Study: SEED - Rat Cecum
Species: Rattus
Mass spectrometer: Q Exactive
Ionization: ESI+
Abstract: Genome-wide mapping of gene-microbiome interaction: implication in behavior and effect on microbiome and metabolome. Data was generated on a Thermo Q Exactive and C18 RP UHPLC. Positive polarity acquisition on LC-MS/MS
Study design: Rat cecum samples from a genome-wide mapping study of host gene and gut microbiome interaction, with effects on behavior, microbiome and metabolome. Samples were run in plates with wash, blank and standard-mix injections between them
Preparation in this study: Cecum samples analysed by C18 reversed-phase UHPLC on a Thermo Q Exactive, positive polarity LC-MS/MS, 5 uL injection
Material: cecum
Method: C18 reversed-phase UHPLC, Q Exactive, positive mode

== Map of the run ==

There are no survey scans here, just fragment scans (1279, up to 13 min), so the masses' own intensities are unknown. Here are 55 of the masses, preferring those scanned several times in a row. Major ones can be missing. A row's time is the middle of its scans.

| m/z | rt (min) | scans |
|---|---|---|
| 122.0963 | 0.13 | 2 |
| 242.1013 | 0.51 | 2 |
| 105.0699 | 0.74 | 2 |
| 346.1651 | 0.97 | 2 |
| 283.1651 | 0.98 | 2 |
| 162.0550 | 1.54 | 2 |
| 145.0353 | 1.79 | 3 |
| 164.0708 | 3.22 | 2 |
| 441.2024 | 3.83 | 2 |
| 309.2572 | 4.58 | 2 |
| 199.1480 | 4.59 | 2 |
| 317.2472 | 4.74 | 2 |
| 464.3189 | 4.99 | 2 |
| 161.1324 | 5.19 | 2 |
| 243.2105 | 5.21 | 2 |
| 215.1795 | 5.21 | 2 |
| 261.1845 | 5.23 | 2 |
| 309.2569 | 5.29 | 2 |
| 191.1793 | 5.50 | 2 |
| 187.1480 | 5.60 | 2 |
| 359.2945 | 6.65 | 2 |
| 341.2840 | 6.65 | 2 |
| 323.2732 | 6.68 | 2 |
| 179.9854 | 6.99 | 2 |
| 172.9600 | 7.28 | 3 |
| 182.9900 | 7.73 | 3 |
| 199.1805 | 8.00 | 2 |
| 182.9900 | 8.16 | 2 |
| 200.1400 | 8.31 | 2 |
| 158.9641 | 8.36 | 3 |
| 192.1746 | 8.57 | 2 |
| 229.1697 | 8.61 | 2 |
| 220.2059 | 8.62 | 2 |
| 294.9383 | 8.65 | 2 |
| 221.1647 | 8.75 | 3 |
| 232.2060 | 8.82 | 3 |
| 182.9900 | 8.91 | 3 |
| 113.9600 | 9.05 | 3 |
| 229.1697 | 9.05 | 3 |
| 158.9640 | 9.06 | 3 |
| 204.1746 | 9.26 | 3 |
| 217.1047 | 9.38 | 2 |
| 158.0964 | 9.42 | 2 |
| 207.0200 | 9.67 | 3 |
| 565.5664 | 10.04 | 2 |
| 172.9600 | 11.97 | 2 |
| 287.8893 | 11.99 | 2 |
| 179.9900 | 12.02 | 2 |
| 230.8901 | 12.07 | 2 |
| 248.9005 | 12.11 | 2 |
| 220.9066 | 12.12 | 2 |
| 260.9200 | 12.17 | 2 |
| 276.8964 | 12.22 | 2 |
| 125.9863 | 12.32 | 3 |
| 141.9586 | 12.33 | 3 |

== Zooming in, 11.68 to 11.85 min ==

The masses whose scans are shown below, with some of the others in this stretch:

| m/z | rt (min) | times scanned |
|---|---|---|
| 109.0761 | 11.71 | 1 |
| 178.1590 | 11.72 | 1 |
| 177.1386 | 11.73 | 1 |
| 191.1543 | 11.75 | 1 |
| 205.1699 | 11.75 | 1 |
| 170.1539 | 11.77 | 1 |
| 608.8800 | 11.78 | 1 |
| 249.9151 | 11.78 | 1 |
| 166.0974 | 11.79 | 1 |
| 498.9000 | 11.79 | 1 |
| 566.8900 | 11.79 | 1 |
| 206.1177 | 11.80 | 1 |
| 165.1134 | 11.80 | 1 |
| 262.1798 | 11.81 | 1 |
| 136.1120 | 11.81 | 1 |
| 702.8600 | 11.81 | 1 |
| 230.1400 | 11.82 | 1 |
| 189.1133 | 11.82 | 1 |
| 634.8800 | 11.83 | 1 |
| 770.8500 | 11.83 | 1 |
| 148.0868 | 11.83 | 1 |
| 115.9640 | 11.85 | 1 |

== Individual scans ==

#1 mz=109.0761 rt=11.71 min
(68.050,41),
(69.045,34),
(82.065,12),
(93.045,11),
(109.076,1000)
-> The ion is C6H9N2+.
Annotated peaks:
  68.050 C4H6N+
  69.045 C3H5N2+
  82.065 C5H8N+
  93.045 C5H5N2+
  109.076 C6H9N2+ (precursor)

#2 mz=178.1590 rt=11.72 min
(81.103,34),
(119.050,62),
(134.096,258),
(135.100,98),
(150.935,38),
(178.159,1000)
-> Ion C12H20N+, likely [M+H]+ of C12H19N; structure open.
Annotated peaks:
  134.096 C9H12N+
  178.159 C12H20N+ (precursor)

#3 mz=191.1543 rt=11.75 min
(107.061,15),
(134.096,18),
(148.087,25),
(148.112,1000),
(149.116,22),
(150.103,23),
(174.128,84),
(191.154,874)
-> Ion C12H19N2+, likely [M+H]+ of C12H18N2; structure open.
Annotated peaks:
  148.112 C10H14N+
  174.128 C12H16N+
  191.154 C12H19N2+ (precursor)

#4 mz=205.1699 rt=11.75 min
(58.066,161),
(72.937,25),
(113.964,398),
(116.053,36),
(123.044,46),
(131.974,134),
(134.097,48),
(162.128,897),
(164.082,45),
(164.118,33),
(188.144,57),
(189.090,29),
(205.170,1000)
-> Ion C13H21N2+, likely [M+H]+ of C13H20N2; structure open.
Annotated peaks:
  58.066 C3H8N+
  134.097 C9H12N+
  162.128 C11H16N+
  188.144 C13H18N+
  205.170 C13H21N2+ (precursor)
Structure candidates for C13H20N2 [M+H]+, most likely first:
  1-(3,5-dimethylphenyl)-1,4-diazepane, Cc1cc(C)cc(N2CCCNCC2)c1: 9%
  1-(2,6-dimethylphenyl)-1,4-diazepane, Cc1cccc(C)c1N1CCCNCC1: 5%
  1-(3,4-dimethylphenyl)-1,4-diazepane, Cc1ccc(N2CCCNCC2)cc1C: 5%
  none of these: 81%

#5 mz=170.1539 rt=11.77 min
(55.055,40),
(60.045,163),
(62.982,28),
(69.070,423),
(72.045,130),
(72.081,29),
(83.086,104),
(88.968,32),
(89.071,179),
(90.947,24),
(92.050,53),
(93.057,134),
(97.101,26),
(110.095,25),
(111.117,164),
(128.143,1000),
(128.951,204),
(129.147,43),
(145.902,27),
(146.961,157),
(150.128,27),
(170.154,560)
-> The ion is C10H20NO+.
Annotated peaks:
  55.055 C4H7+
  60.045 C2H6NO+
  69.070 C5H9+
  72.045 C3H6NO+
  83.086 C6H11+
  111.117 C8H15+
  128.143 C8H18N+
  170.154 C10H20NO+ (precursor)

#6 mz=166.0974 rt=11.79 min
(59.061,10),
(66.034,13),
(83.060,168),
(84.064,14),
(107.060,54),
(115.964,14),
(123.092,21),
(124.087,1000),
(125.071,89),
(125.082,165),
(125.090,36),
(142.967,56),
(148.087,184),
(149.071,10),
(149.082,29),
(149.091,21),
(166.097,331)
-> Ion C8H12N3O+, likely [M+H]+ of C8H11N3O; structure open.
Annotated peaks:
  83.060 C4H7N2+
  107.060 C6H7N2+
  124.087 C6H10N3+
  125.071 C6H9N2O+
  148.087 C8H10N3+
  166.097 C8H12N3O+ (precursor)
Structure candidates for C8H11N3O [M+H]+, most likely first:
  N-(2,5-dimethylpyrimidin-4-yl)acetamide, CC(=O)Nc1nc(C)ncc1C (in silico): 9%
  CC(=O)Nc1cnc(C)nc1C (in silico): 4%
  CC(=O)Nc1nc(C)cnc1C (in silico): 4%
  none of these: 83%

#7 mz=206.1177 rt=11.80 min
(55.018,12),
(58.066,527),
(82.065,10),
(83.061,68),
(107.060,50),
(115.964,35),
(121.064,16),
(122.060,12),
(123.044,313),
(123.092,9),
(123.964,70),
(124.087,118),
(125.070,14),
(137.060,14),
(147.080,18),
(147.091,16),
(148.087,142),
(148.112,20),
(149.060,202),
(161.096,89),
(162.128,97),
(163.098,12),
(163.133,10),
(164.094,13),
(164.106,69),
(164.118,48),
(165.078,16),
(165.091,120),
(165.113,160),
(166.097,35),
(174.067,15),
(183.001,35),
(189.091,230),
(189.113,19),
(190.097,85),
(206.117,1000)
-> The ion is C12H16NO2+.
Annotated peaks:
  58.066 C3H8N+
  123.044 C7H7O2+
  149.060 C9H9O2+
  161.096 C11H13O+
  162.128 C11H16N+
  165.091 C10H13O2+
  189.091 C12H13O2+
  206.117 C12H16NO2+ (precursor)

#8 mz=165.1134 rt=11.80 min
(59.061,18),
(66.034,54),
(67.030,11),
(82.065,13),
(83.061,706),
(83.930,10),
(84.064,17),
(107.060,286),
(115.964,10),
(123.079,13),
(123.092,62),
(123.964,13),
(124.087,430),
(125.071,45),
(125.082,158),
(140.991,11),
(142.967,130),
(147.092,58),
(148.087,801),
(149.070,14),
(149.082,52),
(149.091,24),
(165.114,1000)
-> The ion is C8H13N4+.
Annotated peaks:
  66.034 C4H4N+
  83.061 C4H7N2+
  107.060 C6H7N2+
  123.092 C7H11N2+
  124.087 C6H10N3+
  125.082 C5H9N4+
  148.087 C8H10N3+
  149.082 C7H9N4+
  165.114 C8H13N4+ (precursor)

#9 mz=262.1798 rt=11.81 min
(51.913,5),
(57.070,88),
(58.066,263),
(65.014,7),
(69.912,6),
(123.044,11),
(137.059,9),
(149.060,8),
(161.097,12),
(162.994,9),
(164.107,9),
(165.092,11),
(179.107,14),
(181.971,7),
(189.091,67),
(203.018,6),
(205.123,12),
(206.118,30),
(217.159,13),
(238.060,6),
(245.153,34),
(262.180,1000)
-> The ion is C16H24NO2+.
Annotated peaks:
  57.070 C4H9+
  58.066 C3H8N+
  123.044 C7H7O2+
  161.097 C11H13O+
  165.092 C10H13O2+
  179.107 C11H15O2+
  189.091 C12H13O2+
  205.123 C13H17O2+
  206.118 C12H16NO2+
  217.159 C15H21O+
  245.153 C16H21O2+
  262.180 C16H24NO2+ (precursor)

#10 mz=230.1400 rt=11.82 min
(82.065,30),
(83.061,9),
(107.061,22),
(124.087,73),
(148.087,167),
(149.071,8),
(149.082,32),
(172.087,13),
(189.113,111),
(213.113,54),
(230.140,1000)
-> The ion is C12H16N5+. Likely class: Diazines.
Annotated peaks:
  82.065 C5H8N+
  83.061 C4H7N2+
  107.061 C6H7N2+
  124.087 C6H10N3+
  148.087 C8H10N3+
  149.082 C7H9N4+
  172.087 C10H10N3+
  189.113 C10H13N4+
  213.113 C12H13N4+
  230.140 C12H16N5+ (precursor)

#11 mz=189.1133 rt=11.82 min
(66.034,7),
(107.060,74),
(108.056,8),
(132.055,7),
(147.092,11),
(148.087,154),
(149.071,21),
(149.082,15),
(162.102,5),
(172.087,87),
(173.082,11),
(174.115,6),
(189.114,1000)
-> The ion is C10H13N4+. Possibly formed in the source.
Annotated peaks:
  66.034 C4H4N+
  107.060 C6H7N2+
  108.056 C5H6N3+
  132.055 C7H6N3+
  147.092 C9H11N2+
  148.087 C8H10N3+
  149.082 C7H9N4+
  172.087 C10H10N3+
  173.082 C9H9N4+
  189.114 C10H13N4+ (precursor)

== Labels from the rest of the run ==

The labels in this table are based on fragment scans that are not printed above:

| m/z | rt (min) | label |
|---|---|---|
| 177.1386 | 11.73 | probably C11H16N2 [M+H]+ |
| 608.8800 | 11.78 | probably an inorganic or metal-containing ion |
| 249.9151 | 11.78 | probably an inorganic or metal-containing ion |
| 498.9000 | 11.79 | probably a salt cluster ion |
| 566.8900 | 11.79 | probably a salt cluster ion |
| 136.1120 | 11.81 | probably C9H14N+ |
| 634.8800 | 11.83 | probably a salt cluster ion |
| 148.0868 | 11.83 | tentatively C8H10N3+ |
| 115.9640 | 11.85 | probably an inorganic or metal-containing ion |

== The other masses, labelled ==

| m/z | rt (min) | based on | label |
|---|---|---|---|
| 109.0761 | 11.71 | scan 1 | C6H9N2+ |
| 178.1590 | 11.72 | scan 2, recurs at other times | probably C12H19N [M+H]+ (perhaps background, or a peak's tail) |
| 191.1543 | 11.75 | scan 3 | probably C12H18N2 [M+H]+ |
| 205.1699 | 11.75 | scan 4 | probably C13H20N2 [M+H]+ |
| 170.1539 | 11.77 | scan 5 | C10H20NO+ |
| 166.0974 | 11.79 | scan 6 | probably C8H11N3O [M+H]+ |
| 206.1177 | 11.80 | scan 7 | C12H16NO2+ |
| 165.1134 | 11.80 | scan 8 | C8H13N4+ |
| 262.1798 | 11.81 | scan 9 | C16H24NO2+ |
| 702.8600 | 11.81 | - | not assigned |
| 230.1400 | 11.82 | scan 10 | C12H16N5+ |
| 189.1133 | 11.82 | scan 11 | C10H13N4+ |
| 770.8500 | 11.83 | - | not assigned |